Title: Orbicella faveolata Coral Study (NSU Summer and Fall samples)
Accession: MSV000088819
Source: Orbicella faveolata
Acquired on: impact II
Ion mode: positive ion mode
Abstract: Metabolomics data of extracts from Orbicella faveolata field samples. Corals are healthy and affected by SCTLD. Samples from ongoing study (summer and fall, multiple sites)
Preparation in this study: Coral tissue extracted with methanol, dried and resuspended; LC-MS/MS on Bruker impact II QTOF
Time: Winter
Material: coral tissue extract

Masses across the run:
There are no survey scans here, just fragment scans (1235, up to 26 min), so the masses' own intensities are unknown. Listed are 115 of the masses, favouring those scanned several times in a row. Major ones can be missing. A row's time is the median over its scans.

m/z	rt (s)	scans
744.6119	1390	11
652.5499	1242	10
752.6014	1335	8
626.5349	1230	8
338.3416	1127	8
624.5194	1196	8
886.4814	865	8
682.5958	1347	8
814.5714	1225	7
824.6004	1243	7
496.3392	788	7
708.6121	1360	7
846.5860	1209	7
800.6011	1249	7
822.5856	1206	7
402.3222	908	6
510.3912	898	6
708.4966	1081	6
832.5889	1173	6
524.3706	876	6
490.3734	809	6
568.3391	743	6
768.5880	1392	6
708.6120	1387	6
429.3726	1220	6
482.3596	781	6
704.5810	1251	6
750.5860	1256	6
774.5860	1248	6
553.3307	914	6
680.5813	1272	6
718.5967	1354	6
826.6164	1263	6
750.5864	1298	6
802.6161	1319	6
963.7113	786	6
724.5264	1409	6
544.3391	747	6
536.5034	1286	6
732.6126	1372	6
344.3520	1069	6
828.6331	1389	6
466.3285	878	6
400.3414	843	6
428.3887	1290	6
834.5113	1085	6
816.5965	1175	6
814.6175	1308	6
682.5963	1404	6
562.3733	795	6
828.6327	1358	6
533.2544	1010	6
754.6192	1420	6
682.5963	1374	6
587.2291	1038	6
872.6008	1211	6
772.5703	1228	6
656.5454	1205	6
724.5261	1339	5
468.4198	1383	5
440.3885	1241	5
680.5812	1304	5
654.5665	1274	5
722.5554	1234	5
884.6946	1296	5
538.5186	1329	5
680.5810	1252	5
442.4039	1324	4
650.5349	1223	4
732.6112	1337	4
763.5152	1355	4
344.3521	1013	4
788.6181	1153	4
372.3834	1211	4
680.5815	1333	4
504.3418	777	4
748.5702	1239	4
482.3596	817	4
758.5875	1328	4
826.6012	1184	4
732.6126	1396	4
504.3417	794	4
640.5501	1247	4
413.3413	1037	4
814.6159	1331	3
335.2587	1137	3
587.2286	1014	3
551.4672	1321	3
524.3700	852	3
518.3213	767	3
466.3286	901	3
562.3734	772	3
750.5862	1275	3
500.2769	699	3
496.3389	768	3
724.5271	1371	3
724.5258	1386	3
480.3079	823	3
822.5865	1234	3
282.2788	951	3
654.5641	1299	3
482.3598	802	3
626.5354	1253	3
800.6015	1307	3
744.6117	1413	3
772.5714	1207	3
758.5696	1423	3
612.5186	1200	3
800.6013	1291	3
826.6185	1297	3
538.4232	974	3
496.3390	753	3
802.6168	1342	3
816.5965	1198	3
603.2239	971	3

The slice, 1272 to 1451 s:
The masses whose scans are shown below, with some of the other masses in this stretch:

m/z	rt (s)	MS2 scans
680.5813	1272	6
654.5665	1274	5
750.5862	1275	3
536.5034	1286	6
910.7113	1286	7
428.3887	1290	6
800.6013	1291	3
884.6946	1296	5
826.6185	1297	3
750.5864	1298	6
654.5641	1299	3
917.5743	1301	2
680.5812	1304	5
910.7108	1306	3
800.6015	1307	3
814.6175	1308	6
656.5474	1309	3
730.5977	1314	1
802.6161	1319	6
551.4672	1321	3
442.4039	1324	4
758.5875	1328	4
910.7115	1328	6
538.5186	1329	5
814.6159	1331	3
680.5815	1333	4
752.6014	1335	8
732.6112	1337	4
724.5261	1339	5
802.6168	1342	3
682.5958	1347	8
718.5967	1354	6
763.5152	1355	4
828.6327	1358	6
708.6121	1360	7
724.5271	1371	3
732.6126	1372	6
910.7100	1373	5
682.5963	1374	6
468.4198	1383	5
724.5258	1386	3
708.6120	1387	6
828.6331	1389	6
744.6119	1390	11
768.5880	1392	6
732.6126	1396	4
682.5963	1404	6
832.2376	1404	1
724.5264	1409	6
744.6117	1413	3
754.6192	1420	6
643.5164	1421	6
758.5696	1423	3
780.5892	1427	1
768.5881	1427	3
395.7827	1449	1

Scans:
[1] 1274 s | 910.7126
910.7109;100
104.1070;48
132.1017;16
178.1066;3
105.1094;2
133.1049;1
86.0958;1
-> Ion formula probably C56H96NO8+.
Peak assignments:
  m/z 104.1070 C5H14NO+
  m/z 132.1017 C6H14NO2+
  m/z 178.1066 C7H16NO4+
  m/z 910.7109 C56H96NO8+ precursor

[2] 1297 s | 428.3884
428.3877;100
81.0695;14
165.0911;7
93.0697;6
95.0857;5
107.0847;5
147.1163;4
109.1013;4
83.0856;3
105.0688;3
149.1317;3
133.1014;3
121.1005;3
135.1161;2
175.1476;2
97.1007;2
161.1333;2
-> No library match. No confident formula. Small ions: 149.1317 C11H17+, 147.1163 C11H15+, 135.1161 C10H15+, 133.1014 C10H13+, 121.1005 C9H13+, 109.1013 C8H13+, 107.0847 C8H11+, 97.1007 C7H13+, 95.0857 C7H11+, 93.0697 C7H9+, 83.0856 C6H11+, 81.0695 C6H9+.

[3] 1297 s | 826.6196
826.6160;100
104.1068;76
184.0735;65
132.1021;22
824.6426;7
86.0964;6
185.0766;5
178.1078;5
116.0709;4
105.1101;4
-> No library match. No confident formula. Small ions: 132.1021 C6H14NO2+, 116.0709 C5H10NO2+, 104.1068 C5H14NO+, 86.0964 C5H12N+. Possible markers: 104.1068 (choline).

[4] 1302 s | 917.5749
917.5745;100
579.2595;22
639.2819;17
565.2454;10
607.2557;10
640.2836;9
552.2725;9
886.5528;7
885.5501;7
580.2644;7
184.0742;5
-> [M+H]+ of C56H76N4O7; a weak lead is C=Cc1c(C)c2cc3nc(c4c5nc(cc6[nH]c(cc1[nH]2)c(C)c6CC)C(C)=C5C(=O)OC4(OC)C(=O)OC)C(CCC(=O)OCC=C(C)CCCC(C)CCCC(C)CCCC(C)C)C3C or something close to it. Confidence 0.50.
Peak assignments:
  m/z 565.2454 C33H33N4O5+
  m/z 579.2595 C34H35N4O5+
  m/z 607.2557 C35H35N4O6+
  m/z 639.2819 C36H39N4O7+
  m/z 885.5501 C55H73N4O6+ (CH4O lost)
  m/z 917.5745 C56H77N4O7+ precursor

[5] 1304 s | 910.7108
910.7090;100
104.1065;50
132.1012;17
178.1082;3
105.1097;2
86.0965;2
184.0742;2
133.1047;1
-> Ion formula probably C56H96NO8+.
Peak assignments:
  m/z 104.1065 C5H14NO+
  m/z 132.1012 C6H14NO2+
  m/z 910.7090 C56H96NO8+ precursor

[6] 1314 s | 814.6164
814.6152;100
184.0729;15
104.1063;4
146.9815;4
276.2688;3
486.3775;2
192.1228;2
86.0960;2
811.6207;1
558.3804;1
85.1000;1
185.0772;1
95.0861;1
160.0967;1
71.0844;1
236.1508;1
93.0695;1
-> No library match. No confident formula. Small ions: 160.0967 C7H14NO3+, 104.1063 C5H14NO+, 95.0861 C7H11+, 86.0960 C5H12N+. Possible markers: 104.1063 (choline).

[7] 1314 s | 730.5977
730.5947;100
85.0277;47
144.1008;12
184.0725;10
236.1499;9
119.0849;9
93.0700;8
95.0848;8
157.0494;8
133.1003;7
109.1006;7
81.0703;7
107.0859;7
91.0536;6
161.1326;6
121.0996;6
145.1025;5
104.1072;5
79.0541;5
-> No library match. Candidate ion formulas, none certain: C45H80NO6+ 0.75. If C45H80NO6+: assigned ions: 236.1499 C10H22NO5+, 161.1326 C12H17+, 157.0494 C7H9O4+, 133.1003 C10H13+, 119.0849 C9H11+, 109.1006 C8H13+, 107.0859 C8H11+, 95.0848 C7H11+, 93.0700 C7H9+, 91.0536 C7H7+, 85.0277 C4H5O2+, 81.0703 C6H9+, 79.0541 C6H7+.

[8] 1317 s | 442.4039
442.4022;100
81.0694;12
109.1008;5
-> Ion formula probably C30H52NO+. Confidence 0.72.
Peak assignments:
  m/z 81.0694 C6H9+
  m/z 109.1008 C8H13+
  m/z 442.4022 C30H52NO+ precursor

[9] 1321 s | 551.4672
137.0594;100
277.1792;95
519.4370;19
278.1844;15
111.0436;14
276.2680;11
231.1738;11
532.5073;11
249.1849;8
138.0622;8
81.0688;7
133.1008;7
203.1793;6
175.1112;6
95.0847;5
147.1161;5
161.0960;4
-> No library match. Candidate ion formulas, none certain: C34H63O5+ 0.71. If C34H63O5+: fragments: 277.1792 C17H25O3+, 249.1849 C16H25O2+, 231.1738 C16H23O+, 203.1793 C15H23+, 175.1112 C12H15O+, 161.0960 C11H13O+, 147.1161 C11H15+, 137.0594 C8H9O2+, 133.1008 C10H13+, 111.0436 C6H7O2+, 95.0847 C7H11+, 81.0688 C6H9+.

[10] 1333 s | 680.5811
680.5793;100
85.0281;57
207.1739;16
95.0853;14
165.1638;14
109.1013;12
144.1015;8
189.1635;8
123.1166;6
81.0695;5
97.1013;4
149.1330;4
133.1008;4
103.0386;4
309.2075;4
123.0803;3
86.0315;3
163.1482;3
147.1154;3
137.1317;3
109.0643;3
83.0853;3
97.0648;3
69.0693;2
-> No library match. Candidate ion formulas, none certain: C41H78NO6+ 0.83. If C41H78NO6+: fragment formulas: 207.1739 C14H23O+, 189.1635 C14H21+, 165.1638 C12H21+, 163.1482 C12H19+, 149.1330 C11H17+, 137.1317 C10H17+, 133.1008 C10H13+, 123.1166 C9H15+, 123.0803 C8H11O+, 109.1013 C8H13+, 109.0643 C7H9O+, 103.0386 C4H7O3+, 97.1013 C7H13+, 97.0648 C6H9O+, 95.0853 C7H11+, 85.0281 C4H5O2+, 83.0853 C6H11+, 81.0695 C6H9+, 69.0693 C5H9+.

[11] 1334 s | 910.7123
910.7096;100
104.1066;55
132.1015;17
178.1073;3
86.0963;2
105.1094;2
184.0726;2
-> Ion formula probably C56H96NO8+.
Peak assignments:
  m/z 104.1066 C5H14NO+
  m/z 132.1015 C6H14NO2+
  m/z 178.1073 C7H16NO4+
  m/z 910.7096 C56H96NO8+ precursor

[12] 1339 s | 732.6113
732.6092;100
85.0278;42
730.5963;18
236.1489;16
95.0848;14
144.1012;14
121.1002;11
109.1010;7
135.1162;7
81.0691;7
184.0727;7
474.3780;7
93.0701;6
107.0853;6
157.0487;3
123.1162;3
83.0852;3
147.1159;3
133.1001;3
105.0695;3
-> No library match. Candidate ion formulas, none certain: C45H82NO6+ 0.83. If C45H82NO6+: fragment formulas: 474.3780 C26H52NO6+, 236.1489 C10H22NO5+, 157.0487 C7H9O4+, 147.1159 C11H15+, 135.1162 C10H15+, 133.1001 C10H13+, 123.1162 C9H15+, 121.1002 C9H13+, 109.1010 C8H13+, 107.0853 C8H11+, 105.0695 C8H9+, 95.0848 C7H11+, 93.0701 C7H9+, 85.0278 C4H5O2+, 83.0852 C6H11+, 81.0691 C6H9+.

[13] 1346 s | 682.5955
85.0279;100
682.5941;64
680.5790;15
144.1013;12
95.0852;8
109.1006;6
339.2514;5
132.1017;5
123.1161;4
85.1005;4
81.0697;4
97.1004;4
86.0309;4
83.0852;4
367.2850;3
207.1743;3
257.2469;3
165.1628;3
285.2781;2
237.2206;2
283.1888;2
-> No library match. Candidate ion formulas, none certain: C41H80NO6+ 0.82. If C41H80NO6+: fragment formulas: 339.2514 C20H35O4+, 123.1161 C9H15+, 109.1006 C8H13+, 95.0852 C7H11+, 85.0279 C4H5O2+.

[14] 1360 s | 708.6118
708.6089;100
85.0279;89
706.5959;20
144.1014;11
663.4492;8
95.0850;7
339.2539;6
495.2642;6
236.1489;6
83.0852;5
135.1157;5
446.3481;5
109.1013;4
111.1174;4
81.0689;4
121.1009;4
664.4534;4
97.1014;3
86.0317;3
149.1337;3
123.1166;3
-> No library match. Candidate ion formulas, none certain: C43H82NO6+ 0.77. If C43H82NO6+: peaks explained: 446.3481 C24H48NO6+, 339.2539 C20H35O4+, 236.1489 C10H22NO5+, 135.1157 C10H15+, 121.1009 C9H13+, 111.1174 C8H15+, 109.1013 C8H13+, 95.0850 C7H11+, 85.0279 C4H5O2+, 83.0852 C6H11+, 81.0689 C6H9+.

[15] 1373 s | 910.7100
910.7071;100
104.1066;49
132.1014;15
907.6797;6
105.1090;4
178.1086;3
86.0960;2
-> Ion formula probably C56H96NO8+.
Peak assignments:
  m/z 86.0960 C5H12N+
  m/z 104.1066 C5H14NO+
  m/z 132.1014 C6H14NO2+
  m/z 910.7071 C56H96NO8+ precursor

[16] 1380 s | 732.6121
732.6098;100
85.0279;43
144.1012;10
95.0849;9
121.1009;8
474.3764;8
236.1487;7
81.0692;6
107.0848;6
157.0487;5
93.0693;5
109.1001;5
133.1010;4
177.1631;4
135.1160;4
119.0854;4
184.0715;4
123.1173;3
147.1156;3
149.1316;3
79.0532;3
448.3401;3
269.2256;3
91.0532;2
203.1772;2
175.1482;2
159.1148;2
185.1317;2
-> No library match. Candidate ion formulas, none certain: C45H82NO6+ 0.86. If C45H82NO6+: assigned product ions: 474.3764 C26H52NO6+, 448.3401 C27H46NO4+, 269.2256 C20H29+, 236.1487 C10H22NO5+, 185.1317 C14H17+, 177.1631 C13H21+, 175.1482 C13H19+, 157.0487 C7H9O4+, 149.1316 C11H17+, 135.1160 C10H15+, 133.1010 C10H13+, 123.1173 C9H15+, 121.1009 C9H13+, 119.0854 C9H11+, 109.1001 C8H13+, 107.0848 C8H11+, 95.0849 C7H11+, 93.0693 C7H9+, 91.0532 C7H7+, 85.0279 C4H5O2+, 81.0692 C6H9+, 79.0532 C6H7+.

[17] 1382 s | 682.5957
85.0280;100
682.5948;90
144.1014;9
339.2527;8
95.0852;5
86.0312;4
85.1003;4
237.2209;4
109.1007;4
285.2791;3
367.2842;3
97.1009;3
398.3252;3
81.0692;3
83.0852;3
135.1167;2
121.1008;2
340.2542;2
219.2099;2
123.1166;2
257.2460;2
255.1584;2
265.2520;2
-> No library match. Candidate ion formulas, none certain: C41H80NO6+ 0.87. If C41H80NO6+: fragments: 339.2527 C20H35O4+, 95.0852 C7H11+, 85.0280 C4H5O2+.

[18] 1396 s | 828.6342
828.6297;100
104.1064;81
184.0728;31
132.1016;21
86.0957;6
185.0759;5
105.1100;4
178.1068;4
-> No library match. No confident formula. Small ions: 104.1064 C5H14NO+, 86.0957 C5H12N+. Possible markers: 104.1064 (choline).

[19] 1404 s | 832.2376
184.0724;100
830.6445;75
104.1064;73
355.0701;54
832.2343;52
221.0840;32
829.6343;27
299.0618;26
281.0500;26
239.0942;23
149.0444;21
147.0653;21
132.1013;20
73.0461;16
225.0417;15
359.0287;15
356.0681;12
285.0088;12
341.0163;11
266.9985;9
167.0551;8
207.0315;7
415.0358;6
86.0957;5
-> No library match. No confident formula. Small ions: 104.1064 C5H14NO+, 86.0957 C5H12N+. Possible markers: 104.1064 (choline).

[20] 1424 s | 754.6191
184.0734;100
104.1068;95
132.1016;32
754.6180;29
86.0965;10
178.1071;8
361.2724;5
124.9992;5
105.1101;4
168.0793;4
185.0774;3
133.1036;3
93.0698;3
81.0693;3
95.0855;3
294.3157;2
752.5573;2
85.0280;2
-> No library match. Candidate ion formulas, none certain: C44H84NO8+ 0.76. The first would be C44H83NO8 as [M+H]+. If C44H84NO8+: fragment formulas: 361.2724 C23H37O3+, 178.1071 C7H16NO4+, 132.1016 C6H14NO2+, 104.1068 C5H14NO+, 86.0965 C5H12N+.

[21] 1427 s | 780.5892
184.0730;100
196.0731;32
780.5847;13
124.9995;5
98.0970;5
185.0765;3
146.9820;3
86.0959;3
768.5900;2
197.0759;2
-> Ion C45H83NO7P+, likely [M+H]+ of C45H82NO7P; structure open. Confidence 0.89. Likely class: Glycerophospholipids.
Peak assignments:
  m/z 98.0970 C6H12N+
  m/z 124.9995 C2H6O4P+
  m/z 196.0731 C6H15NO4P+
  m/z 780.5847 C45H83NO7P+ precursor

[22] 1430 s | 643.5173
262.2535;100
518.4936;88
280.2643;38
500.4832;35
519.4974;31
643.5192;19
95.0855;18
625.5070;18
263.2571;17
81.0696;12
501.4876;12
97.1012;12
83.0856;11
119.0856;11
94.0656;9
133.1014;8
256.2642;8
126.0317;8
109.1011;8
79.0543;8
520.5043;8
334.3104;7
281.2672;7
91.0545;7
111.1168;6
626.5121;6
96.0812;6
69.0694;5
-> Ion formula probably C36H72N2O5P+. Confidence 0.73.
Peak assignments:
  m/z 69.0694 C5H9+
  m/z 79.0543 C6H7+
  m/z 81.0696 C6H9+
  m/z 83.0856 C6H11+
  m/z 91.0545 C7H7+
  m/z 94.0656 C6H8N+
  m/z 95.0855 C7H11+
  m/z 96.0812 C6H10N+
  m/z 97.1012 C7H13+
  m/z 109.1011 C8H13+
  m/z 111.1168 C8H15+
  m/z 119.0856 C9H11+
  m/z 126.0317 C2H9NO3P+
  m/z 133.1014 C10H13+
  m/z 256.2642 C16H34NO+
  m/z 262.2535 C18H32N+
  m/z 280.2643 C18H34NO+
  m/z 334.3104 C22H40NO+
  m/z 500.4832 C34H62NO+
  m/z 518.4936 C34H64NO2+
  m/z 625.5070 C36H70N2O4P+ (H2O lost)
  m/z 643.5192 C36H72N2O5P+ precursor
Possible structures for C36H71N2O5P [M+H]+ (probability):
  33% CCCCCCCCCC=CCCC=CC(O)C(COP(=O)(O)CCN)NC(=O)CCCCCCCCCCCCCCC
  67% not listed

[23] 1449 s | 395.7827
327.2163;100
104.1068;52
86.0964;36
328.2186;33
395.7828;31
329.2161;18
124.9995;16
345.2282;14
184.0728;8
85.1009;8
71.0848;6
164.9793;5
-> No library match. No confident formula. Small ions: 104.1068 C5H14NO+, 86.0964 C5H12N+, 85.1009 C6H13+, 71.0848 C5H11+. Possible markers: 104.1068 (choline).

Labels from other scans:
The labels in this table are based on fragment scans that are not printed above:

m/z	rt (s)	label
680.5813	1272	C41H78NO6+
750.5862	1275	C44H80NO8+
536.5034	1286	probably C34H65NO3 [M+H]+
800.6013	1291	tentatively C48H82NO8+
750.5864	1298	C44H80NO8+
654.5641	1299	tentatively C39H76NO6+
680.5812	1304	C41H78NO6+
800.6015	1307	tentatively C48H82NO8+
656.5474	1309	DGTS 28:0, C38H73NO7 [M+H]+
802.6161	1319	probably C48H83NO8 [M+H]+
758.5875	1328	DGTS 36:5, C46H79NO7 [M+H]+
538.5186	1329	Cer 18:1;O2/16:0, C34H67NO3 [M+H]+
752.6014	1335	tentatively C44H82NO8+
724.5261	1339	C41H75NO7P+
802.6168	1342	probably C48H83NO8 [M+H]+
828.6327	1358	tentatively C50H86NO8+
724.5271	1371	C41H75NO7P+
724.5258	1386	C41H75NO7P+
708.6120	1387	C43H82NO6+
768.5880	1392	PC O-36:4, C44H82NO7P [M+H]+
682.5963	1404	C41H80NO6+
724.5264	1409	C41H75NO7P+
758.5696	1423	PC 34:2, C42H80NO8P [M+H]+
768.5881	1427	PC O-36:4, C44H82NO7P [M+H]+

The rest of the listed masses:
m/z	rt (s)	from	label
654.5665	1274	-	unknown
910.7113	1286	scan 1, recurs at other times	tentatively C56H96NO8+ (perhaps background, or a peak's tail)
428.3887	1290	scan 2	unknown
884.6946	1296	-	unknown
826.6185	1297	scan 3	unknown
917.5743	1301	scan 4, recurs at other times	tentatively C=Cc1c(C)c2cc3nc(c4c5nc(cc6[nH]c(cc1[nH]2)c(C)c6CC)C(C)=C5C(=O)OC4(OC)C(=O)OC)C(CCC(=O)OCC=C(C)CCCC(C)CCCC(C)CCCC(C)C)C3C or an isomer, C56H76N4O7 [M+H]+ (perhaps background, or a peak's tail)
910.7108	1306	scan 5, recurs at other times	tentatively C56H96NO8+ (perhaps background, or a peak's tail)
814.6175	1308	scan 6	unknown
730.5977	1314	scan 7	unknown
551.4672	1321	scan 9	unknown
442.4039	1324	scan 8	tentatively C30H52NO+
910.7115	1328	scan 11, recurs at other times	tentatively C56H96NO8+ (perhaps background, or a peak's tail)
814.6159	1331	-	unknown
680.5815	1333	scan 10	unknown
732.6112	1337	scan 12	unknown
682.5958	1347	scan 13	unknown
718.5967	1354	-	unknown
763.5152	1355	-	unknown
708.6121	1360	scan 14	unknown
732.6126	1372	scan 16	unknown
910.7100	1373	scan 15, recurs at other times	tentatively C56H96NO8+ (perhaps background, or a peak's tail)
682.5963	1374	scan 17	unknown
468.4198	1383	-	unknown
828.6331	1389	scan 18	unknown
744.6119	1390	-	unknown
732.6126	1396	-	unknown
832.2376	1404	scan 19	unknown
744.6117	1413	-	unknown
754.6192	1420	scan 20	unknown
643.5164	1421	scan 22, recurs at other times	tentatively C36H72N2O5P+ (perhaps background, or a peak's tail)
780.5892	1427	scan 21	probably C45H82NO7P [M+H]+
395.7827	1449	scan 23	unknown